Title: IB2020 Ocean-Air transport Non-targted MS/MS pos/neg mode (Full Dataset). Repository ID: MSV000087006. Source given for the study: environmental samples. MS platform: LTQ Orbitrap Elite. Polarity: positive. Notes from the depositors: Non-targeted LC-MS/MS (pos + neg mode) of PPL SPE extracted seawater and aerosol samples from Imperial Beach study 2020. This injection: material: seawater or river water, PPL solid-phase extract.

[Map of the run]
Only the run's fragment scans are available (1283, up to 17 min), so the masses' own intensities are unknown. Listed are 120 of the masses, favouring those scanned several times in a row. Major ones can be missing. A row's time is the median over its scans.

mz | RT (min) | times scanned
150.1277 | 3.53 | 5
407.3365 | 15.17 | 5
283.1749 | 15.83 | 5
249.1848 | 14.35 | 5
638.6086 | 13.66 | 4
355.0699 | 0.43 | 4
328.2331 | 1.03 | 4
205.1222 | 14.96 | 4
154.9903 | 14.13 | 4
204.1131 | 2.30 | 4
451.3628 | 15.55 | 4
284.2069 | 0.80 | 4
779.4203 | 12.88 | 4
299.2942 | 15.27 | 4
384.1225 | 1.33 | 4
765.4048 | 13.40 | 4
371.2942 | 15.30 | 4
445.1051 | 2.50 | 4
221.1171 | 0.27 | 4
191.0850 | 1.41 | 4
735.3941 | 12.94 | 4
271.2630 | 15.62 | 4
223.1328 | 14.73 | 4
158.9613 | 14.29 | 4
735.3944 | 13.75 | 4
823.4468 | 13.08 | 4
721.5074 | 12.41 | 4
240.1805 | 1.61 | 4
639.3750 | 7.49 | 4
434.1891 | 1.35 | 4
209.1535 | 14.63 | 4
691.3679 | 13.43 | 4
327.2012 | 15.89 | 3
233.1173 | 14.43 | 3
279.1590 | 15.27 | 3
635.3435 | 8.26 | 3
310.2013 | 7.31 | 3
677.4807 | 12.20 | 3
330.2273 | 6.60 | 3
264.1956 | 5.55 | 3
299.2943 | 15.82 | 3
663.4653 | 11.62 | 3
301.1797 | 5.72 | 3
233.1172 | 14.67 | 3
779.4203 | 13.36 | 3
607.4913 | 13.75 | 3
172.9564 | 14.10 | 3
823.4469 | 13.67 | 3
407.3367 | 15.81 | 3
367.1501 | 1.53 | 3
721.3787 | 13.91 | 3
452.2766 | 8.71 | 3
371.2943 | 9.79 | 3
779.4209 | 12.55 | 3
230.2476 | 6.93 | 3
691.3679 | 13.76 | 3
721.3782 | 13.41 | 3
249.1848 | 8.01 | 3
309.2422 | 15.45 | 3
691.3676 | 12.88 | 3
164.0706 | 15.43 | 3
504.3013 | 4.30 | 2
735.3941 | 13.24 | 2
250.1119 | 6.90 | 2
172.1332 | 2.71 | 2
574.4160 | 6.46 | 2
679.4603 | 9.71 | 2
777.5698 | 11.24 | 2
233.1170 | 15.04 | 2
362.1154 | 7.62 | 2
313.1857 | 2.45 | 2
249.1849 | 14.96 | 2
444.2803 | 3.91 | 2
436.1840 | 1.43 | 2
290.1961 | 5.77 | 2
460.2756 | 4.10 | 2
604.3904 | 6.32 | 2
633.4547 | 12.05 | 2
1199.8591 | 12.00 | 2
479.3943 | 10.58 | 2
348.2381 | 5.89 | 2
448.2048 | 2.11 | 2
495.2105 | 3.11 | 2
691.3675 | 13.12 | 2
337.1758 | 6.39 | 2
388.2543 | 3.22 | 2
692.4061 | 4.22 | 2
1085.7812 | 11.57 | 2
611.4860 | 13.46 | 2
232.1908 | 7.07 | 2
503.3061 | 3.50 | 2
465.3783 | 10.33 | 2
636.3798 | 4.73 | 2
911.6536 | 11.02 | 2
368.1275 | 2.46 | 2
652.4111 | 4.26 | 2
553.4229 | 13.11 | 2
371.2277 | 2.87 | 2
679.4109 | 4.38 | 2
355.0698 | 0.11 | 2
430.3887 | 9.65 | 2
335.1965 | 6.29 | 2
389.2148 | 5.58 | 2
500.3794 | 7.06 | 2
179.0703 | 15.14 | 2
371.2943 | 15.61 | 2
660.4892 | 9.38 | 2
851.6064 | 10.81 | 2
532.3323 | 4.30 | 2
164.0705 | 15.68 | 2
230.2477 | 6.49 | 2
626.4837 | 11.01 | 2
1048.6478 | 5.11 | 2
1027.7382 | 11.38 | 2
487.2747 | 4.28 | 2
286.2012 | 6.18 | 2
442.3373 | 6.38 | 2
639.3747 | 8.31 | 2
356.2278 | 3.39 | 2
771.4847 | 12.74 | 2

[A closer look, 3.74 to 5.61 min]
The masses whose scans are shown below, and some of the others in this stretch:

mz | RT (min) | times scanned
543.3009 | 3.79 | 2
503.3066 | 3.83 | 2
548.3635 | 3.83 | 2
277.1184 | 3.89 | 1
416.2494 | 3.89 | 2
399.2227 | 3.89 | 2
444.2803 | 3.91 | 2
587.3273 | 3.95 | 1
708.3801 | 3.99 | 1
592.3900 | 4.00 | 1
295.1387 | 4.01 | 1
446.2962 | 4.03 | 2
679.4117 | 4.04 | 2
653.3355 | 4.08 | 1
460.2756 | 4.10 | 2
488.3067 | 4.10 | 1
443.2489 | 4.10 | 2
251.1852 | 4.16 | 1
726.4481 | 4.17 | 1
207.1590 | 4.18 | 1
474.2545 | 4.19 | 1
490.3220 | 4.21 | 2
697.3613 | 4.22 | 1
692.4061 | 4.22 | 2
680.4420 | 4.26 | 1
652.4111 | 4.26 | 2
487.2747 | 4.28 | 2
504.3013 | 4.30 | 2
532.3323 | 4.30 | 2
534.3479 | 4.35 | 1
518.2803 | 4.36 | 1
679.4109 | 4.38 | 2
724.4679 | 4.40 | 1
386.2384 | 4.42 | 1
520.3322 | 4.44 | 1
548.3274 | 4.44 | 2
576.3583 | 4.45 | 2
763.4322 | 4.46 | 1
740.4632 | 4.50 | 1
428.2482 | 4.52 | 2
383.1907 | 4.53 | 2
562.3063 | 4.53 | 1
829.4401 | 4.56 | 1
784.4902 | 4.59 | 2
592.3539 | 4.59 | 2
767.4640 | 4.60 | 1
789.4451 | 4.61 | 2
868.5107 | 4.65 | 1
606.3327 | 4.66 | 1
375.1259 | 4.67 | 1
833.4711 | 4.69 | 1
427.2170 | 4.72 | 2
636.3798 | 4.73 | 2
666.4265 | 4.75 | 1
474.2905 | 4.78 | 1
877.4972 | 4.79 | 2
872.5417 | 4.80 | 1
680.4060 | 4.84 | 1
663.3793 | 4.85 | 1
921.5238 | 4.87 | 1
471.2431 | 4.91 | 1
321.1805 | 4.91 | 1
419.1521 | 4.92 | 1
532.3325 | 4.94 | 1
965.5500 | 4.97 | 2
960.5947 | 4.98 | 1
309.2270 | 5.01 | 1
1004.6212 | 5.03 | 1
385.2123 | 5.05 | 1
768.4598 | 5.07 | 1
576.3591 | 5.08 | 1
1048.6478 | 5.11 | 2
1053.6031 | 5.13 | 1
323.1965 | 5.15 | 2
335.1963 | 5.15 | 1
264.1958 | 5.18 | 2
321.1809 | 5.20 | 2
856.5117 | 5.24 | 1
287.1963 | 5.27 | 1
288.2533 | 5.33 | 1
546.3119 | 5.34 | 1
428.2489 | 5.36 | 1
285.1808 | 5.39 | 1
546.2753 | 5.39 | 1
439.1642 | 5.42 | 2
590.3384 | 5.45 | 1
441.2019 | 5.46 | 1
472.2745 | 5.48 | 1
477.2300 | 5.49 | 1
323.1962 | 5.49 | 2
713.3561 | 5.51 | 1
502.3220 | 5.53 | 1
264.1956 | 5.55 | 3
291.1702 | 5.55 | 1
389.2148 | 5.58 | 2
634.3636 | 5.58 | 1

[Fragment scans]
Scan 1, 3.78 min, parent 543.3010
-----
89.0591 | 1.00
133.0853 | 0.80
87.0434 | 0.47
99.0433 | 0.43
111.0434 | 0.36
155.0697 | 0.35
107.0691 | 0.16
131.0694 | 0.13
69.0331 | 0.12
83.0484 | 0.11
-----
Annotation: Likely formula C24H46O13 ([M+H]+, ion C24H47O13+). Estimated probability 0.90.
Peak formulas, by exact mass:
69.0331 C4H5O+
83.0484 C5H7O+
87.0434 C4H7O2+
89.0591 C4H9O2+
99.0433 C5H7O2+
107.0691 C4H11O3+
111.0434 C6H7O2+
131.0694 C6H11O3+
133.0853 C6H13O3+
155.0697 C8H11O3+
Possible structures for C24H46O13 [M+H]+ (probability):
OCCOCCOCCOCCOCCOC1COC2C(OCCOCCOCCOCCO)COC12 (in silico): 0.09
O=C(O)CCCCC(=O)OCCOCCOCCOCCOCCOCCOCCOCCOCCO: 0.04
other: 0.87

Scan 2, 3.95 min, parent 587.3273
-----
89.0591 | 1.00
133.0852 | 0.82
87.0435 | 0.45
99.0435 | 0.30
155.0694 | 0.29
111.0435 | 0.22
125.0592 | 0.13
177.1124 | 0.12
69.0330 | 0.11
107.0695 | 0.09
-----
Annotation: Likely formula C26H50O14 ([M+H]+, ion C26H51O14+). Estimated probability 0.89.
Peak formulas, by exact mass:
69.0330 C4H5O+
87.0435 C4H7O2+
89.0591 C4H9O2+
99.0435 C5H7O2+
107.0695 C4H11O3+
111.0435 C6H7O2+
125.0592 C7H9O2+
133.0852 C6H13O3+
155.0694 C8H11O3+
Possible structures for C26H50O14 [M+H]+ (probability):
OCCOCCOCCOCCOCCOC1COC2C(OCCOCCOCCOCCOCCO)COC12 (in silico): 0.09
O=C(CCCCC(=O)OCCOCCOCCOCCOCCO)OCCOCCOCCOCCOCCO (in silico): 0.04
other: 0.87

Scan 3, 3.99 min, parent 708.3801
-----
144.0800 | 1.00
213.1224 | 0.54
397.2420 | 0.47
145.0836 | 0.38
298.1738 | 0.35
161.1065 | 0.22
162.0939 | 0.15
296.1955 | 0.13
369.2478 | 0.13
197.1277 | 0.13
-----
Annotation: Fragments with one fitting formula: 161.1065 C10H13N2+, 144.0800 C10H10N+.

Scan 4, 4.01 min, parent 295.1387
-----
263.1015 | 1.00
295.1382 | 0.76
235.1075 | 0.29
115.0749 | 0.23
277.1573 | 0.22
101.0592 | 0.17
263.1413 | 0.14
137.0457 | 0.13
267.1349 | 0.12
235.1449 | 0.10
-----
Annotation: Ion formula C12H23O8+; adduct and structure open. A better scan would help confirm this.

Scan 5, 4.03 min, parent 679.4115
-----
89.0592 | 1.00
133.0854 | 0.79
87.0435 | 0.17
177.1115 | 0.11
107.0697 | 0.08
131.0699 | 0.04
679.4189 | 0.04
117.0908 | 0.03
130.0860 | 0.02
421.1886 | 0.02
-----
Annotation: Likely HO-PEG15-OH, OCCOCCOCCOCCOCCOCCOCCOCCOCCOCCOCCOCCOCCOCCOCCO (C30H62O16, [M+H]+). Estimated probability 0.86. Class: Organooxygen compounds.
Peak formulas, by exact mass:
87.0435 C4H7O2+
89.0592 C4H9O2+
107.0697 C4H11O3+
133.0854 C6H13O3+
177.1115 C8H17O4+
Possible structures for C30H62O16 [M+H]+ (probability):
HO-PEG15-OH, OCCOCCOCCOCCOCCOCCOCCOCCOCCOCCOCCOCCOCCOCCOCCO: 0.86
other: 0.14

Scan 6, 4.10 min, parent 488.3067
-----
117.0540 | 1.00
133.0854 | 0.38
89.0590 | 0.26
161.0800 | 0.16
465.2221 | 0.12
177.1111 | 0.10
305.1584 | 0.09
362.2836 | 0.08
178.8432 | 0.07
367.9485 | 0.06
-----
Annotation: Likely formula C21H42O11 ([M+NH4]+, ion C21H46NO11+). A better scan would help confirm this. Estimated probability 0.87.
Peak formulas, by exact mass:
89.0590 C4H9O2+
117.0540 C5H9O3+
133.0854 C6H13O3+
161.0800 C7H13O4+
177.1111 C8H17O4+
Possible structures for C21H42O11 [M+NH4]+ (probability):
CCOC(=O)CCOCCOCCOCCOCCOCCOCCOCCOCCO: 0.10
CCOCCOCCOCCOCCOCCOCCOCCOCCOCC(=O)OC: 0.10
other: 0.80

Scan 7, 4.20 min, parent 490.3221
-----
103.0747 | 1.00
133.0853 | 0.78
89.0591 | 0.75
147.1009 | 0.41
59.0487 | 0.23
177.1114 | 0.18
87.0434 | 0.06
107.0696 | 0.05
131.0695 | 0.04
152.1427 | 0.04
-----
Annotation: Likely COCCOCCOCCOCCOCCOCCOCCOCCOCCOCCO (C21H44O11, [M+NH4]+). Estimated probability 0.75.
Peak formulas, by exact mass:
59.0487 C3H7O+
87.0434 C4H7O2+
89.0591 C4H9O2+
103.0747 C5H11O2+
107.0696 C4H11O3+
133.0853 C6H13O3+
147.1009 C7H15O3+
177.1114 C8H17O4+
Possible structures for C21H44O11 [M+NH4]+ (probability):
COCCOCCOCCOCCOCCOCCOCCOCCOCCOCCO: 0.75
other: 0.25

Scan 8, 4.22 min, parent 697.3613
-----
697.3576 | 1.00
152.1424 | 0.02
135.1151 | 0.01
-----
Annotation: Ion formula C30H58NaO16+; adduct and structure open. Another ion of the same compound would help confirm this.

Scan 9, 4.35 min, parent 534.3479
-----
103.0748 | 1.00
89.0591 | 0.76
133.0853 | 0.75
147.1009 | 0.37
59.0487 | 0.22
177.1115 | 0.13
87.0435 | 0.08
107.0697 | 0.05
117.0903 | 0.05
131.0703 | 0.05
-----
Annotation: Likely COCCOCCOCCOCCOCCOCCOCCOCCOCCOCCOCCO (C23H48O12, [M+NH4]+). Estimated probability 0.72. Class: Organooxygen compounds.
Peak formulas, by exact mass:
59.0487 C3H7O+
87.0435 C4H7O2+
89.0591 C4H9O2+
103.0748 C5H11O2+
107.0697 C4H11O3+
117.0903 C6H13O2+
131.0703 C6H11O3+
133.0853 C6H13O3+
147.1009 C7H15O3+
177.1115 C8H17O4+
Possible structures for C23H48O12 [M+NH4]+ (probability):
COCCOCCOCCOCCOCCOCCOCCOCCOCCOCCOCCO: 0.72
other: 0.28

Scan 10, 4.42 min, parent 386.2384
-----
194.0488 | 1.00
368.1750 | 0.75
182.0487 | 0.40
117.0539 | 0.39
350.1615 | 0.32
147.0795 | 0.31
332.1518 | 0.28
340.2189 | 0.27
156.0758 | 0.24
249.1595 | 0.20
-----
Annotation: Ion formula C16H36NO9+; adduct and structure open. A better scan would help confirm this.

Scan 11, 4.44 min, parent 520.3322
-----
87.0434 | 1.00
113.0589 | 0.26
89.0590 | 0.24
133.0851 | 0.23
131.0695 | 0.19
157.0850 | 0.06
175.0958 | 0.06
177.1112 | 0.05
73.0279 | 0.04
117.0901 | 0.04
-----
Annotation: Likely undecaethylene glycol, OCCOCCOCCOCCOCCOCCOCCOCCOCCOCCOCCO (C22H46O12, [M+NH4]+). Estimated probability 0.71. Class: Organooxygen compounds.
Peak formulas, by exact mass:
73.0279 C3H5O2+
87.0434 C4H7O2+
89.0590 C4H9O2+
113.0589 C6H9O2+
131.0695 C6H11O3+
133.0851 C6H13O3+
157.0850 C8H13O3+
175.0958 C8H15O4+
177.1112 C8H17O4+
Possible structures for C22H46O12 [M+NH4]+ (probability):
undecaethylene glycol, OCCOCCOCCOCCOCCOCCOCCOCCOCCOCCOCCO: 0.71
other: 0.29

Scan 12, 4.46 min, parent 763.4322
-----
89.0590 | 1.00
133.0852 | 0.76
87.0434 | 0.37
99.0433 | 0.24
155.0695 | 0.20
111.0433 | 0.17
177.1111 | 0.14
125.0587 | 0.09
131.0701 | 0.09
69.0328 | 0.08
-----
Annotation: Fragments with one fitting formula: 155.0695 C8H11O3+, 133.0852 C6H13O3+, 131.0701 C6H11O3+, 125.0587 C7H9O2+, 111.0433 C6H7O2+, 99.0433 C5H7O2+, 89.0590 C4H9O2+, 87.0434 C4H7O2+, 69.0328 C4H5O+. Possible markers: 133.0852 (polyethylene glycol unit), 89.0590 (polyethylene glycol unit).

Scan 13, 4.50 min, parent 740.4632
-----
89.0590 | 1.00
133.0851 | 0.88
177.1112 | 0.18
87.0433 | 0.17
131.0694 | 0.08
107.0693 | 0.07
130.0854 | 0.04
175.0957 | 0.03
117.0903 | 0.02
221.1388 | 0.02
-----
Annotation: Likely HO-PEG16-OH, OCCOCCOCCOCCOCCOCCOCCOCCOCCOCCOCCOCCOCCOCCOCCOCCO (C32H66O17, [M+NH4]+). Estimated probability 0.84. Class: Organooxygen compounds.
Peak formulas, by exact mass:
87.0433 C4H7O2+
89.0590 C4H9O2+
107.0693 C4H11O3+
131.0694 C6H11O3+
133.0851 C6H13O3+
177.1112 C8H17O4+
Possible structures for C32H66O17 [M+NH4]+ (probability):
HO-PEG16-OH, OCCOCCOCCOCCOCCOCCOCCOCCOCCOCCOCCOCCOCCOCCOCCOCCO: 0.84
other: 0.16

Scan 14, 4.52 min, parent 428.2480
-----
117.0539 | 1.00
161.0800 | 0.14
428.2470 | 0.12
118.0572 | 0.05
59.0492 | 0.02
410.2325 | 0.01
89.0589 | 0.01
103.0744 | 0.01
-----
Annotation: Tentatively CCOC(=O)CCOCCOCCOCCOCCOCCOCC(=O)OC (C18H34O10, [M+NH4]+). Estimated probability 0.51.
Peak formulas, by exact mass:
117.0539 C5H9O3+
161.0800 C7H13O4+
428.2470 C18H38NO10+ precursor
Possible structures for C18H34O10 [M+NH4]+ (probability):
CCOC(=O)CCOCCOCCOCCOCCOCCOCC(=O)OC: 0.51
other: 0.49

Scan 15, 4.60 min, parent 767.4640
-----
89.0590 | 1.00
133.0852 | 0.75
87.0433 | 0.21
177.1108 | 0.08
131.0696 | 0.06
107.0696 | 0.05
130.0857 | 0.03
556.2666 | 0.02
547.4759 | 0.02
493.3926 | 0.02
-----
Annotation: Likely HO-PEG17-OH, OCCOCCOCCOCCOCCOCCOCCOCCOCCOCCOCCOCCOCCOCCOCCOCCOCCO (C34H70O18, [M+H]+). Estimated probability 0.80. Class: Organooxygen compounds.
Peak formulas, by exact mass:
87.0433 C4H7O2+
89.0590 C4H9O2+
107.0696 C4H11O3+
131.0696 C6H11O3+
133.0852 C6H13O3+
177.1108 C8H17O4+
Possible structures for C34H70O18 [M+H]+ (probability):
HO-PEG17-OH, OCCOCCOCCOCCOCCOCCOCCOCCOCCOCCOCCOCCOCCOCCOCCOCCOCCO: 0.80
other: 0.20

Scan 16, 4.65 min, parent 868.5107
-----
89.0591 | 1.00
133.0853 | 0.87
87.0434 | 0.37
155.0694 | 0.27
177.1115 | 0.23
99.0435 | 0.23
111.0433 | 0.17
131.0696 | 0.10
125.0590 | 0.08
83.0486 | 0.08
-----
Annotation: Fragments with one fitting formula: 155.0694 C8H11O3+, 133.0853 C6H13O3+, 131.0696 C6H11O3+, 125.0590 C7H9O2+, 111.0433 C6H7O2+, 99.0435 C5H7O2+, 89.0591 C4H9O2+, 87.0434 C4H7O2+, 83.0486 C5H7O+. Possible markers: 133.0853 (polyethylene glycol unit), 89.0591 (polyethylene glycol unit).

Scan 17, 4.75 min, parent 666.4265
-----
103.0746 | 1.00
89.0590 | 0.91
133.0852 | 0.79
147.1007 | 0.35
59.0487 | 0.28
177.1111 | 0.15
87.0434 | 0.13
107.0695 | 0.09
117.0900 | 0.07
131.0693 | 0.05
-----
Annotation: Likely COCCOCCOCCOCCOCCOCCOCCOCCOCCOCCOCCOCCOCCOCCO (C29H60O15, [M+NH4]+). Estimated probability 0.71. Class: Organooxygen compounds.
Peak formulas, by exact mass:
59.0487 C3H7O+
87.0434 C4H7O2+
89.0590 C4H9O2+
103.0746 C5H11O2+
107.0695 C4H11O3+
117.0900 C6H13O2+
131.0693 C6H11O3+
133.0852 C6H13O3+
147.1007 C7H15O3+
177.1111 C8H17O4+
Possible structures for C29H60O15 [M+NH4]+ (probability):
COCCOCCOCCOCCOCCOCCOCCOCCOCCOCCOCCOCCOCCOCCO: 0.71
other: 0.29

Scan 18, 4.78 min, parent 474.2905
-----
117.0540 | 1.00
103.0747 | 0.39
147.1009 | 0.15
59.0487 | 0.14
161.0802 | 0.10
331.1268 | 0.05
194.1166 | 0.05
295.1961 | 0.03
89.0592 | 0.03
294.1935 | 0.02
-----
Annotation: Tentatively COCCOCCOCCOCCOCCOCCOCCOCCOCC(=O)OC (C20H40O11, [M+NH4]+). Estimated probability 0.68. Class: Carboxylic acids and derivatives.
Peak formulas, by exact mass:
59.0487 C3H7O+
103.0747 C5H11O2+
117.0540 C5H9O3+
147.1009 C7H15O3+
161.0802 C7H13O4+
194.1166 C11H16NO2+
Possible structures for C20H40O11 [M+NH4]+ (probability):
COCCOCCOCCOCCOCCOCCOCCOCCOCC(=O)OC: 0.68
COCCOCCOCCOCCOCCOCCOCCOCCOCCC(=O)O: 0.05
other: 0.27

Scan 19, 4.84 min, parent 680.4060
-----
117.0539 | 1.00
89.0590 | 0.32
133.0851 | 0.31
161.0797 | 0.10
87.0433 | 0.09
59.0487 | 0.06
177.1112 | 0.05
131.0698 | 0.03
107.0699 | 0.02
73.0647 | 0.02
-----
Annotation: Tentatively COC(=O)COCCOCCOCCOCCOCCOCCOCCOCCOCCOCCOCCOCCOCCO (C29H58O16, [M+NH4]+). Estimated probability 0.69. Class: Carboxylic acids and derivatives.
Peak formulas, by exact mass:
59.0487 C3H7O+
87.0433 C4H7O2+
89.0590 C4H9O2+
117.0539 C5H9O3+
133.0851 C6H13O3+
161.0797 C7H13O4+
177.1112 C8H17O4+
Possible structures for C29H58O16 [M+NH4]+ (probability):
COC(=O)COCCOCCOCCOCCOCCOCCOCCOCCOCCOCCOCCOCCOCCO: 0.69
O=C(O)CCOCCOCCOCCOCCOCCOCCOCCOCCOCCOCCOCCOCCOCCO: 0.03
other: 0.28

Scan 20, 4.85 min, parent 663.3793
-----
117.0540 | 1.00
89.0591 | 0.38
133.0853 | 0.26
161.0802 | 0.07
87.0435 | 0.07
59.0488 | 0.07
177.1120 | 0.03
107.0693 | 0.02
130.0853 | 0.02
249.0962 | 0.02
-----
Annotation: Elutes with scan 19, and together they fit one molecule, C29H58O16, as [M+NH4]+ there and [M+H]+ here. So this ion is probably C29H59O16+.
Peak formulas, by exact mass:
59.0488 C3H7O+
87.0435 C4H7O2+
89.0591 C4H9O2+
117.0540 C5H9O3+
133.0853 C6H13O3+
161.0802 C7H13O4+

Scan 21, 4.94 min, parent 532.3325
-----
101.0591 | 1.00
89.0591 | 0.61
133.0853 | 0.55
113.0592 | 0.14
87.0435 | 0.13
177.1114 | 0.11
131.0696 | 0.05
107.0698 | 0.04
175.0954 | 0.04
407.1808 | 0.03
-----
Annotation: Likely formula C23H46O12 ([M+NH4]+, ion C23H50NO12+). Estimated probability 0.95.
Peak formulas, by exact mass:
87.0435 C4H7O2+
89.0591 C4H9O2+
101.0591 C5H9O2+
113.0592 C6H9O2+
131.0696 C6H11O3+
133.0853 C6H13O3+
177.1114 C8H17O4+
Possible structures for C23H46O12 [M+NH4]+ (probability):
COC(=O)CCCOCCOCCOCCOCCOCCOCCOCCOCCOCCO (in silico): 0.04
CCOC(=O)CCOCCOCCOCCOCCOCCOCCOCCOCCOCCO: 0.04
OCCOCCOCCOCCOCCOCCOCCOCCOCCOCCOCC1CO1: 0.03
other: 0.89

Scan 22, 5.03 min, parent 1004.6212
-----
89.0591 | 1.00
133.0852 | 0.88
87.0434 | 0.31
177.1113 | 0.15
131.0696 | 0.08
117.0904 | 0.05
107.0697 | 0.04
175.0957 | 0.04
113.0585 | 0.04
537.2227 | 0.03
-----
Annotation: Likely OCCOCCOCCOCCOCCOCCOCCOCCOCCOCCOCCOCCOCCOCCOCCOCCOCCOCCOCCOCCOCCOCCO (C44H90O23, [M+NH4]+). Estimated probability 0.75.
Peak formulas, by exact mass:
87.0434 C4H7O2+
89.0591 C4H9O2+
107.0697 C4H11O3+
113.0585 C6H9O2+
117.0904 C6H13O2+
131.0696 C6H11O3+
133.0852 C6H13O3+
175.0957 C8H15O4+
177.1113 C8H17O4+
Possible structures for C44H90O23 [M+NH4]+ (probability):
OCCOCCOCCOCCOCCOCCOCCOCCOCCOCCOCCOCCOCCOCCOCCOCCOCCOCCOCCOCCOCCOCCO: 0.75
other: 0.25

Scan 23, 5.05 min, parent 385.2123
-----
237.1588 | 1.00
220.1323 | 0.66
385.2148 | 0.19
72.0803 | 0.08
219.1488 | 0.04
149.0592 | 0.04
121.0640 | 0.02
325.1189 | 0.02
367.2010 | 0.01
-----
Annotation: Ion formula C22H29N2O4+; adduct and structure open. Estimated probability 1.00.
Peak formulas, by exact mass:
72.0803 C4H10N+
219.1488 C13H19N2O+ loss of C9H10O3
220.1323 C13H18NO2+ loss of C9H11NO2
237.1588 C13H21N2O2+ loss of C9H8O2
385.2148 C22H29N2O4+ precursor

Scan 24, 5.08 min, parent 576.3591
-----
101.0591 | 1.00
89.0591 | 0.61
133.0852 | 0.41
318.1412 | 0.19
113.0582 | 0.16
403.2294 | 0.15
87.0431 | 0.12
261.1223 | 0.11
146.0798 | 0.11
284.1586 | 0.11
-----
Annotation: Likely formula C25H50O13 ([M+NH4]+, ion C25H54NO13+). Estimated probability 0.94.
Peak formulas, by exact mass:
87.0431 C4H7O2+
89.0591 C4H9O2+
101.0591 C5H9O2+
133.0852 C6H13O3+
Possible structures for C25H50O13 [M+NH4]+ (probability):
COC(=O)CCCOCCOCCOCCOCCOCCOCCOCCOCCOCCOCCO (in silico): 0.07
CCOC(=O)CCOCCOCCOCCOCCOCCOCCOCCOCCOCCOCCO: 0.05
COCCOCCOCCOCCOCCOCCOCCOCCOCCOCCOCCC(=O)OC: 0.03
other: 0.85

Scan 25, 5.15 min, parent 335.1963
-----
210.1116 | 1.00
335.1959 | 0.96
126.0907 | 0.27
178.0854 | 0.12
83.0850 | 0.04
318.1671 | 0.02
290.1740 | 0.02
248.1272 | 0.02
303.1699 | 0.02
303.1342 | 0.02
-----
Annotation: Likely formula C18H26N2O4 ([M+H]+, ion C18H27N2O4+). Estimated probability 0.91.
Peak formulas, by exact mass:
126.0907 C7H12NO+
178.0854 C10H12NO2+ loss of C8H15NO2
210.1116 C11H16NO3+ loss of C7H11NO
335.1959 C18H27N2O4+ precursor

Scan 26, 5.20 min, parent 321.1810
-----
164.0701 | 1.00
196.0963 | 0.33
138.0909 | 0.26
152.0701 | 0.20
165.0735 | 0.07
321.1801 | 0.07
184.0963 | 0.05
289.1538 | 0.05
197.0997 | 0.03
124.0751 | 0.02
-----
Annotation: Ion formula C17H25N2O4+; adduct and structure open. A better scan would help confirm this. Estimated probability 0.93.
Peak formulas, by exact mass:
138.0909 C8H12NO+ loss of C9H13NO3
152.0701 C8H10NO2+ loss of C9H15NO2
164.0701 C9H10NO2+ loss of C8H15NO2
184.0963 C9H14NO3+ loss of C8H11NO
196.0963 C10H14NO3+ loss of C7H11NO
289.1538 C16H21N2O3+ loss of CH4O
321.1801 C17H25N2O4+ precursor

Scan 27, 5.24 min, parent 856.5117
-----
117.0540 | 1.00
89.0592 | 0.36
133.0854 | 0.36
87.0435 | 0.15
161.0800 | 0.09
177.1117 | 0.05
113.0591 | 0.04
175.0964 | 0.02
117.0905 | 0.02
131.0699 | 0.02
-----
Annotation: Tentatively COC(=O)COCCOCCOCCOCCOCCOCCOCCOCCOCCOCCOCCOCCOCCOCCOCCOCCOCCO (C37H74O20, [M+NH4]+). Estimated probability 0.52. Class: Carboxylic acids and derivatives.
Peak formulas, by exact mass:
87.0435 C4H7O2+
89.0592 C4H9O2+
117.0540 C5H9O3+
133.0854 C6H13O3+
161.0800 C7H13O4+
177.1117 C8H17O4+
Possible structures for C37H74O20 [M+NH4]+ (probability):
COC(=O)COCCOCCOCCOCCOCCOCCOCCOCCOCCOCCOCCOCCOCCOCCOCCOCCOCCO: 0.52
O=C(O)CCOCCOCCOCCOCCOCCOCCOCCOCCOCCOCCOCCOCCOCCOCCOCCOCCOCCO: 0.07
other: 0.41

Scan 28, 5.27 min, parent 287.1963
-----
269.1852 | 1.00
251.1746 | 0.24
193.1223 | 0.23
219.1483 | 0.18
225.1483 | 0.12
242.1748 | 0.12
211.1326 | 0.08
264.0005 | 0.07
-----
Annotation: Ion formula C14H27N2O4+; adduct and structure open. Estimated probability 0.99.
Peak formulas, by exact mass:
193.1223 C12H17O2+
211.1326 C12H19O3+ loss of C2H8N2O
219.1483 C13H19N2O+
225.1483 C13H21O3+ loss of CH6N2O
242.1748 C13H24NO3+ loss of CH3NO
251.1746 C14H23N2O2+ loss of 2 H2O
269.1852 C14H25N2O3+ loss of H2O

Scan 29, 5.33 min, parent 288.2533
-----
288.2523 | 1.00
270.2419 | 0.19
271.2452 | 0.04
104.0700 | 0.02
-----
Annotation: Likely formula C16H33NO3 ([M+H]+, ion C16H34NO3+). Estimated probability 0.88.
Peak formulas, by exact mass:
104.0700 C4H10NO2+ loss of C12H24O
270.2419 C16H32NO2+ loss of H2O
288.2523 C16H34NO3+ precursor
Possible structures for C16H33NO3 [M+H]+ (probability):
carboxymethyl-(2-hydroxydodecyl)-dimethylazanium, CCCCCCCCCCC(O)C[N+](C)(C)CC(=O)[O-]: 0.14
3-[2-hydroxydodecyl(methyl)amino]propanoic acid, CCCCCCCCCCC(O)CN(C)CCC(=O)O: 0.06
other: 0.80

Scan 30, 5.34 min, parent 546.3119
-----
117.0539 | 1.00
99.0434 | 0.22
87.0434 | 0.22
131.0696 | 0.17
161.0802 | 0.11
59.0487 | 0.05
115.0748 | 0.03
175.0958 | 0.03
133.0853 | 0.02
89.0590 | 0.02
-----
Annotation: Likely formula C23H44O13 ([M+NH4]+, ion C23H48NO13+). Estimated probability 0.99. Class: Carboxylic acids and derivatives.
Peak formulas, by exact mass:
59.0487 C3H7O+
87.0434 C4H7O2+
99.0434 C5H7O2+
117.0539 C5H9O3+
131.0696 C6H11O3+
161.0802 C7H13O4+
Possible structures for C23H44O13 [M+NH4]+ (probability):
COC(=O)CCOCCOCCOCCOCCOCCOCCOCCOCCOCCC(=O)O: 0.18
COC(=O)CCOCCOCCOCCOCCOCCOCCOCCOCCOCC(=O)OC: 0.06
other: 0.76

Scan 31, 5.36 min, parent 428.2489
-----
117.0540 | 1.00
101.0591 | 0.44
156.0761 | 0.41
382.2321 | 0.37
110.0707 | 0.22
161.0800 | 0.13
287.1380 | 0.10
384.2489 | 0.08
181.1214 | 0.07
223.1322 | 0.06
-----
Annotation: Fragments with one fitting formula: 161.0800 C7H13O4+, 156.0761 C6H10N3O2+, 117.0540 C5H9O3+, 110.0707 C5H8N3+, 101.0591 C5H9O2+. Possible markers: 110.0707 (histidine immonium).

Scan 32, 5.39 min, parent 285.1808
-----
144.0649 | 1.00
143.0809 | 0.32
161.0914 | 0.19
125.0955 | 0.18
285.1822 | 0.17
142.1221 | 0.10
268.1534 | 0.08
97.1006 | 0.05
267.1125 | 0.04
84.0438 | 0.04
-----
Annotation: Likely formula C14H24N2O4 ([M+H]+, ion C14H25N2O4+). Estimated probability 0.82.
Peak formulas, by exact mass:
97.1006 C7H13+ loss of C7H12N2O4
125.0955 C8H13O+ loss of C6H12N2O3
142.1221 C8H16NO+ loss of C6H9NO3
143.0809 C6H11N2O2+ loss of C8H14O2
144.0649 C6H10NO3+ loss of C8H15NO
161.0914 C6H13N2O3+ loss of C8H12O
268.1534 C14H22NO4+ loss of NH3
285.1822 C14H25N2O4+ precursor
Possible structures (probability):
CCCCCC=CC(=O)NC(CCC(N)=O)C(=O)OC as [M+H]+ (in silico): 0.15
CCCCCC(O)CC(=O)NC(CCC(N)=O)C(=O)OC as [M+H-H2O]+ (in silico): 0.05
other: 0.80

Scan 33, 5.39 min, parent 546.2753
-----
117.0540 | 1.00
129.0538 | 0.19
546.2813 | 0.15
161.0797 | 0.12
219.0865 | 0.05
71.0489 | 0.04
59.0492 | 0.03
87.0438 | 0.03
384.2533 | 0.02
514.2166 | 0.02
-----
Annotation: Best ion formula, uncertain: C22H44NO14+. Estimated probability 0.51.
Peak formulas, by exact mass:
71.0489 C4H7O+
117.0540 C5H9O3+
129.0538 C6H9O3+
161.0797 C7H13O4+

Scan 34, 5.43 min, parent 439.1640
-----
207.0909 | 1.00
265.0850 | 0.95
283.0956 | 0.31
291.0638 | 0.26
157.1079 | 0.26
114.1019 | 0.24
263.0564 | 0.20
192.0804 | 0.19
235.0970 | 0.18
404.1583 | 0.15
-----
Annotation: Best ion formula, uncertain: C22H24ClN6O2+. Estimated probability 0.60.
Peak formulas, by exact mass:
114.1019 C5H12N3+
157.1079 C6H13N4O+
192.0804 C14H10N+
207.0909 C14H11N2+
235.0970 C14H11N4+
263.0564 C13H12ClN2O2+ loss of C9H12N4
265.0850 C14H16ClNO2+•
291.0638 C13H12ClN4O2+ loss of C9H12N2
Possible structures for C22H23ClN6O2 [M+H]+ (probability):
CCCC(O)c1nc(Cl)c(CO)n1Cc1ccc(-c2ccccc2-c2nn[nH]n2)cc1: 0.31
CC(O)CCc1nc(Cl)c(CO)n1Cc1ccc(-c2ccccc2-c2nn[nH]n2)cc1: 0.18
other: 0.51

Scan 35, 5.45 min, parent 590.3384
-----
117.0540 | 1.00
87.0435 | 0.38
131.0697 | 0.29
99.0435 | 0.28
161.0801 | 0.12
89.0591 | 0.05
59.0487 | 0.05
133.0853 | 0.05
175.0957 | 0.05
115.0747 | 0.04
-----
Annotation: Likely formula C25H48O14 ([M+NH4]+, ion C25H52NO14+). Estimated probability 0.97. Class: Carboxylic acids and derivatives.
Peak formulas, by exact mass:
59.0487 C3H7O+
87.0435 C4H7O2+
89.0591 C4H9O2+
99.0435 C5H7O2+
115.0747 C6H11O2+
117.0540 C5H9O3+
131.0697 C6H11O3+
133.0853 C6H13O3+
161.0801 C7H13O4+
175.0957 C8H15O4+
Possible structures for C25H48O14 [M+NH4]+ (probability):
COC(=O)CCOCCOCCOCCOCCOCCOCCOCCOCCOCCOCCC(=O)O: 0.26
CC(=O)OCCOCCOCCOCCOCCOCCOCCOCCOCCOCCOCCC(=O)O: 0.05
COC(=O)CCOCCOCCOCCOCCOCCOCCOCCOCCOCCOCC(=O)OC: 0.03
other: 0.66

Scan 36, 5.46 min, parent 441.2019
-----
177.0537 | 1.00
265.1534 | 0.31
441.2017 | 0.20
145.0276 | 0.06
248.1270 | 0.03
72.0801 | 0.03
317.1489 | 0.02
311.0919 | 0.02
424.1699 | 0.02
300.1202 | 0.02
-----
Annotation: [M+H]+ of C24H28N2O6: Diferuloyl putrescine, COc1cc(C=CC(=O)NCCCCNC(=O)C=Cc2ccc(O)c(OC)c2)ccc1O. Estimated probability 0.94. Class: Cinnamic acids and derivatives.
Peak formulas, by exact mass:
145.0276 C9H5O2+
177.0537 C10H9O3+ feruloyl acylium
265.1534 C14H21N2O3+ loss of C10H8O3
441.2017 C24H29N2O6+ precursor
Possible structures for C24H28N2O6 [M+H]+ (probability):
Diferuloyl putrescine, COc1cc(C=CC(=O)NCCCCNC(=O)C=Cc2ccc(O)c(OC)c2)ccc1O: 0.94
other: 0.06

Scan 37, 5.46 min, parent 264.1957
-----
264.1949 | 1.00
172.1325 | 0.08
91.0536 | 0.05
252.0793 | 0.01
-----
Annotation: Likely formula C16H25NO2 ([M+H]+, ion C16H26NO2+). Estimated probability 0.90.
Peak formulas, by exact mass:
91.0536 C7H7+ loss of C9H19NO2
172.1325 C9H18NO2+ loss of C7H8
264.1949 C16H26NO2+ precursor

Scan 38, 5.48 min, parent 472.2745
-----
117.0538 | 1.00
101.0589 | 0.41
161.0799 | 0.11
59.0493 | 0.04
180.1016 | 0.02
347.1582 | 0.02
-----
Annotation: Likely formula C20H38O11 ([M+NH4]+, ion C20H42NO11+). Estimated probability 0.93.
Peak formulas, by exact mass:
59.0493 C3H7O+
101.0589 C5H9O2+
117.0538 C5H9O3+
161.0799 C7H13O4+
Possible structures for C20H38O11 [M+NH4]+ (probability):
CCOC(=O)CCOCCOCCOCCOCCOCCOCCOCC(=O)OC: 0.09
COC(=O)COCCOCCOCCOCCOCCOCCOCCOCC(C)=O (in silico): 0.05
COC(=O)CCCOCCOCCOCCOCCOCCOCCOCC(=O)OC (in silico): 0.03
other: 0.83

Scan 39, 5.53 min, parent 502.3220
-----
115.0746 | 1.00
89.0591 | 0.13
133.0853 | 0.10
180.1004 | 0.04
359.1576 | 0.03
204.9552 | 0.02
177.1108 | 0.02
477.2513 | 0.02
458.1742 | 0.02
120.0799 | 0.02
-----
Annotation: Likely formula C22H44O11 ([M+NH4]+, ion C22H48NO11+). Estimated probability 0.97.
Peak formulas, by exact mass:
89.0591 C4H9O2+
115.0746 C6H11O2+
133.0853 C6H13O3+
Possible structures for C22H44O11 [M+NH4]+ (probability):
CCCC(=O)OCCOCCOCCOCCOCCOCCOCCOCCOCCO: 0.47
CC(C)C(=O)OCCOCCOCCOCCOCCOCCOCCOCCOCCO (in silico): 0.06
C=COCCOCCOCCOCCOCCOCCOCCOCCOCCOCCO: 0.05
other: 0.42

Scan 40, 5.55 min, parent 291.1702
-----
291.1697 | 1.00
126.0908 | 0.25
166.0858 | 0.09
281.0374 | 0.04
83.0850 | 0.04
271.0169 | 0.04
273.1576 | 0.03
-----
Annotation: Best ion formula, uncertain: C16H23N2O3+. Estimated probability 0.68.
Peak formulas, by exact mass:
83.0850 C6H11+
126.0908 C7H12NO+ loss of C9H11NO2
166.0858 C9H12NO2+ loss of C7H11NO
273.1576 C16H21N2O2+ loss of H2O
291.1697 C16H23N2O3+ precursor

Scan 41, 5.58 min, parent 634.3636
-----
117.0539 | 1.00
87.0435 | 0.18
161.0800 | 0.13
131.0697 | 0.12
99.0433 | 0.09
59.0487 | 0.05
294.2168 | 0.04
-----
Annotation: Likely formula C27H52O15 ([M+NH4]+, ion C27H56NO15+). Estimated probability 0.97. Class: Carboxylic acids and derivatives.
Peak formulas, by exact mass:
59.0487 C3H7O+
87.0435 C4H7O2+
99.0433 C5H7O2+
117.0539 C5H9O3+
131.0697 C6H11O3+
161.0800 C7H13O4+
Possible structures for C27H52O15 [M+NH4]+ (probability):
COC(=O)CCOCCOCCOCCOCCOCCOCCOCCOCCOCCOCCOCCC(=O)O: 0.23
COC(=O)CCOCCOCCOCCOCCOCCOCCOCCOCCOCCOCCOCC(=O)OC: 0.20
CC(=O)OCCOCCOCCOCCOCCOCCOCCOCCOCCOCCOCCOCCC(=O)O: 0.06
other: 0.51

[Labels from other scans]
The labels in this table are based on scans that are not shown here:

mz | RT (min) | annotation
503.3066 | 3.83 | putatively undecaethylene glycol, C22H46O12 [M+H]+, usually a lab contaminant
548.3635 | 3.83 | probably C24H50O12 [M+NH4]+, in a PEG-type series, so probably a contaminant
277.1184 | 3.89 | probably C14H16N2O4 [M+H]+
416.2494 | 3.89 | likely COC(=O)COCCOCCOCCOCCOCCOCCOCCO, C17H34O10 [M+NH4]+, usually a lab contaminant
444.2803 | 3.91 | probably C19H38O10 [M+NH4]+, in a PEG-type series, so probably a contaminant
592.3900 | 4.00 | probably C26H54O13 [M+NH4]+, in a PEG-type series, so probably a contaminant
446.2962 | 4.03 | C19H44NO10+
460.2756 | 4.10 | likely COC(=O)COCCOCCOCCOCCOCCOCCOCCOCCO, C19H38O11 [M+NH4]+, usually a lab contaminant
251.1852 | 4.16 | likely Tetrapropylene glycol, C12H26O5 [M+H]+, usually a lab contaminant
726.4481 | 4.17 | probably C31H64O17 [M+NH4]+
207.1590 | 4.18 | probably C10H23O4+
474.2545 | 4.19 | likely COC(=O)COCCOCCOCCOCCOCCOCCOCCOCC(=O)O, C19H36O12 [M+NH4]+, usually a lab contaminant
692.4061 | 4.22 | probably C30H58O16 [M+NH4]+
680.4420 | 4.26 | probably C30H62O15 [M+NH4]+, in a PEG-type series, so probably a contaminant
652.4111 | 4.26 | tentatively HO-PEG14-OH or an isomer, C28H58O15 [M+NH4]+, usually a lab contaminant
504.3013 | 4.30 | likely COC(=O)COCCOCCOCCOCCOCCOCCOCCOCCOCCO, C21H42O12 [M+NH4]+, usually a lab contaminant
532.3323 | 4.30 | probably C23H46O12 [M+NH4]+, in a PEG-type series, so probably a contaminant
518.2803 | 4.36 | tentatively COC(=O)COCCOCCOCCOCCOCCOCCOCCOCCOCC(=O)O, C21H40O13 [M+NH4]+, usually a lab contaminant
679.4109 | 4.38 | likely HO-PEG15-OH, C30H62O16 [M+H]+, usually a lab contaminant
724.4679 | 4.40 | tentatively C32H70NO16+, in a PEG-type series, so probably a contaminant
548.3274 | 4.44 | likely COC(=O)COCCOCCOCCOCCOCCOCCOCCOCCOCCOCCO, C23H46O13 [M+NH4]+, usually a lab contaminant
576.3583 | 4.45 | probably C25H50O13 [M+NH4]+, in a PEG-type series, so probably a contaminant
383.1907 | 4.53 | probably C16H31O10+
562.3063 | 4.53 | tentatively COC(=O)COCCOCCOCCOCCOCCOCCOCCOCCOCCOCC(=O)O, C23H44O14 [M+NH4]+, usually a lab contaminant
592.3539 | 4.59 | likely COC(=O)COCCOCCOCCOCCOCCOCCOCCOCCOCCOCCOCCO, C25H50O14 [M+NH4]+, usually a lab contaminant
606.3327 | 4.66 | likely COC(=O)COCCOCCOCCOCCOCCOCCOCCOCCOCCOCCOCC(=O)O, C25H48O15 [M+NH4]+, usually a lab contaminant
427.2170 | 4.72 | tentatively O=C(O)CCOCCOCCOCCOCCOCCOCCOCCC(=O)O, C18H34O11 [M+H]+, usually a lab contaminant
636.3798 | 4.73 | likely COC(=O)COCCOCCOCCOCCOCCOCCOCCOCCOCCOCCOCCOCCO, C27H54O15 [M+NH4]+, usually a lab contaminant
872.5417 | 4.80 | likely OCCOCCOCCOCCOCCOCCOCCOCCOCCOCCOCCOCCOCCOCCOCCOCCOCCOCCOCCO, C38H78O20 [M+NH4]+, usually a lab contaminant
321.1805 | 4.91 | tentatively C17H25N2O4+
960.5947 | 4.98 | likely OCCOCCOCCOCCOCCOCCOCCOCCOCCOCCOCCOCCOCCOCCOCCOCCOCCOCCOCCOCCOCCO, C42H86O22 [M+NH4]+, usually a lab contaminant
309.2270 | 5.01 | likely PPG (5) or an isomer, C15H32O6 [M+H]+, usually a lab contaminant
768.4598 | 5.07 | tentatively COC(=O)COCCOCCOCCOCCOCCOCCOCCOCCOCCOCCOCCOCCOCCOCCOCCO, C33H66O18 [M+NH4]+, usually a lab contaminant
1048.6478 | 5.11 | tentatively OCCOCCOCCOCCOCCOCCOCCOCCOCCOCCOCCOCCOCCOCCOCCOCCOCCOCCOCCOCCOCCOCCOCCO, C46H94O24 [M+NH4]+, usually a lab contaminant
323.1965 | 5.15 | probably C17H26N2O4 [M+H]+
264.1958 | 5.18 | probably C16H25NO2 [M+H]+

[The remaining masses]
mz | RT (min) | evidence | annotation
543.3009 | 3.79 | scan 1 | probably C24H46O13 [M+H]+
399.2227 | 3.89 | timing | probably [M+H]+ of the molecule that gives 416.2494 (likely COC(=O)COCCOCCOCCOCCOCCOCCOCCO), usually a lab contaminant
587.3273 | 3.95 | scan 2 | probably C26H50O14 [M+H]+
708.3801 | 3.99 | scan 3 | unknown
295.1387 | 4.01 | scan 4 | probably C12H23O8+
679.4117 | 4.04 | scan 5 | likely HO-PEG15-OH, C30H62O16 [M+H]+, usually a lab contaminant
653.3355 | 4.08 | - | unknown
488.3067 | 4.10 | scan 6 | probably C21H42O11 [M+NH4]+, in a PEG-type series, so probably a contaminant
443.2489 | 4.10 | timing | probably [M+H]+ of the molecule that gives 460.2756 (likely COC(=O)COCCOCCOCCOCCOCCOCCOCCOCCO), usually a lab contaminant
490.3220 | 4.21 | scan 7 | likely COCCOCCOCCOCCOCCOCCOCCOCCOCCOCCO, C21H44O11 [M+NH4]+, usually a lab contaminant
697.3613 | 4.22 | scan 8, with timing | probably [M+Na]+ of the molecule that gives 692.4061 (C30H58O16)
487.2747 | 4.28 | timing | probably [M+H]+ of the molecule that gives 504.3013 (likely COC(=O)COCCOCCOCCOCCOCCOCCOCCOCCOCCO), usually a lab contaminant
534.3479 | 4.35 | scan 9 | likely COCCOCCOCCOCCOCCOCCOCCOCCOCCOCCOCCO, C23H48O12 [M+NH4]+, usually a lab contaminant
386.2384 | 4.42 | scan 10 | probably C16H36NO9+
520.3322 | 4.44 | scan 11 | likely undecaethylene glycol, C22H46O12 [M+NH4]+, usually a lab contaminant
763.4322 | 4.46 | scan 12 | unknown
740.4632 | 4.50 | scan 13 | likely HO-PEG16-OH, C32H66O17 [M+NH4]+, usually a lab contaminant
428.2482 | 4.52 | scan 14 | tentatively CCOC(=O)CCOCCOCCOCCOCCOCCOCC(=O)OC, C18H34O10 [M+NH4]+, usually a lab contaminant
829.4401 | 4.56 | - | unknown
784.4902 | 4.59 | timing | probably [M+NH4]+ of the molecule that gives 767.4640 (likely HO-PEG17-OH), usually a lab contaminant
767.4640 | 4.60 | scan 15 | likely HO-PEG17-OH, C34H70O18 [M+H]+, usually a lab contaminant
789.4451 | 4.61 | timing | probably [M+Na]+ of the molecule that gives 767.4640 (likely HO-PEG17-OH), usually a lab contaminant
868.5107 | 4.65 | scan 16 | unknown
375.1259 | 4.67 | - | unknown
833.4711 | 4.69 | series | probably a PEG-type polymer or detergent, in a series with steps of C2H4O
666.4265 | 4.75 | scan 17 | likely COCCOCCOCCOCCOCCOCCOCCOCCOCCOCCOCCOCCOCCOCCO, C29H60O15 [M+NH4]+, usually a lab contaminant
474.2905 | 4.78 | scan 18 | tentatively COCCOCCOCCOCCOCCOCCOCCOCCOCC(=O)OC, C20H40O11 [M+NH4]+, usually a lab contaminant
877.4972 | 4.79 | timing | probably [M+Na]+ of the molecule that gives 872.5417 (C38H78O20), usually a lab contaminant
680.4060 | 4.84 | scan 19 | tentatively COC(=O)COCCOCCOCCOCCOCCOCCOCCOCCOCCOCCOCCOCCOCCO, C29H58O16 [M+NH4]+, usually a lab contaminant
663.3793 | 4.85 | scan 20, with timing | probably [M+H]+ of the molecule that gives 680.4060 (C29H58O16), usually a lab contaminant
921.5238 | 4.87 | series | probably a PEG-type polymer or detergent, in a series with steps of C2H4O
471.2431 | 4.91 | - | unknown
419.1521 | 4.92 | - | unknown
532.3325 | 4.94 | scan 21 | probably C23H46O12 [M+NH4]+, in a PEG-type series, so probably a contaminant
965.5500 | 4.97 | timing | probably [M+Na]+ of the molecule that gives 960.5947 (C42H86O22), usually a lab contaminant
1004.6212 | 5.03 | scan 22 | likely OCCOCCOCCOCCOCCOCCOCCOCCOCCOCCOCCOCCOCCOCCOCCOCCOCCOCCOCCOCCOCCOCCO, C44H90O23 [M+NH4]+, usually a lab contaminant
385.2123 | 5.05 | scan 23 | C22H29N2O4+
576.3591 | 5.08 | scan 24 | probably C25H50O13 [M+NH4]+, in a PEG-type series, so probably a contaminant
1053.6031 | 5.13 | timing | probably [M+Na]+ of the molecule that gives 1048.6478 (C46H94O24), usually a lab contaminant
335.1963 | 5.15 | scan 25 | probably C18H26N2O4 [M+H]+
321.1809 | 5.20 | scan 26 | probably C17H25N2O4+
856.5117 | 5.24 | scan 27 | tentatively COC(=O)COCCOCCOCCOCCOCCOCCOCCOCCOCCOCCOCCOCCOCCOCCOCCOCCOCCO, C37H74O20 [M+NH4]+, usually a lab contaminant
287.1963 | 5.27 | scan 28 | C14H27N2O4+
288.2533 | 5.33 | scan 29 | probably C16H33NO3 [M+H]+
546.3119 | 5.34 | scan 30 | probably C23H44O13 [M+NH4]+
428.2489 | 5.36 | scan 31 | unknown
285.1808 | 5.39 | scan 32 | probably C14H24N2O4 [M+H]+
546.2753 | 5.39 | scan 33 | tentatively C22H44NO14+
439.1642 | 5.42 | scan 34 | tentatively C22H24ClN6O2+
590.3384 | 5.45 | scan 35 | probably C25H48O14 [M+NH4]+
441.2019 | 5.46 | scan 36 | Diferuloyl putrescine, C24H28N2O6 [M+H]+
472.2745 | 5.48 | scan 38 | probably C20H38O11 [M+NH4]+
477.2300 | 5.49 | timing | probably [M+Na]+ of the molecule that gives 472.2745 (C20H38O11)
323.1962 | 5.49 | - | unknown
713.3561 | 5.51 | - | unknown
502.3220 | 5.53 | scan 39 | probably C22H44O11 [M+NH4]+
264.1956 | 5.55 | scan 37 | probably C16H25NO2 [M+H]+
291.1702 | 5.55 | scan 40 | tentatively C16H23N2O3+
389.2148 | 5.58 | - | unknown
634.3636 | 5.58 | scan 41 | probably C27H52O15 [M+NH4]+

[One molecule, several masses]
- At 3.89 min, 2 masses probably come from one molecule, likely COC(=O)COCCOCCOCCOCCOCCOCCOCCO (C17H34O10), usually a lab contaminant: 416.2494 [M+NH4]+ and 399.2227 [M+H]+.
- At 4.10 min, 2 masses probably come from one molecule, likely COC(=O)COCCOCCOCCOCCOCCOCCOCCOCCO (C19H38O11), usually a lab contaminant: 460.2756 [M+NH4]+ and 443.2489 [M+H]+.
- At 4.22 min, 2 masses probably come from one molecule, C30H58O16: 692.4061 [M+NH4]+ and 697.3613 [M+Na]+.
- At 4.30 min, 2 masses probably come from one molecule, likely COC(=O)COCCOCCOCCOCCOCCOCCOCCOCCOCCO (C21H42O12), usually a lab contaminant: 504.3013 [M+NH4]+ and 487.2747 [M+H]+.
- At 4.60 min, 3 masses probably come from one molecule, likely HO-PEG17-OH (C34H70O18), usually a lab contaminant: 767.4640 [M+H]+, 789.4451 [M+Na]+ and 784.4902 [M+NH4]+.
- At 4.80 min, 2 masses probably come from one molecule, likely OCCOCCOCCOCCOCCOCCOCCOCCOCCOCCOCCOCCOCCOCCOCCOCCOCCOCCOCCO (C38H78O20), usually a lab contaminant: 872.5417 [M+NH4]+ and 877.4972 [M+Na]+.
- At 4.84 min, 2 masses probably come from one molecule, tentatively COC(=O)COCCOCCOCCOCCOCCOCCOCCOCCOCCOCCOCCOCCOCCO (C29H58O16), usually a lab contaminant: 680.4060 [M+NH4]+ and 663.3793 [M+H]+.
- At 4.98 min, 2 masses probably come from one molecule, likely OCCOCCOCCOCCOCCOCCOCCOCCOCCOCCOCCOCCOCCOCCOCCOCCOCCOCCOCCOCCOCCO (C42H86O22), usually a lab contaminant: 960.5947 [M+NH4]+ and 965.5500 [M+Na]+.
- At 5.11 min, 2 masses probably come from one molecule, tentatively OCCOCCOCCOCCOCCOCCOCCOCCOCCOCCOCCOCCOCCOCCOCCOCCOCCOCCOCCOCCOCCOCCOCCO (C46H94O24), usually a lab contaminant: 1048.6478 [M+NH4]+ and 1053.6031 [M+Na]+.
- At 5.48 min, 2 masses probably come from one molecule, C20H38O11: 472.2745 [M+NH4]+ and 477.2300 [M+Na]+.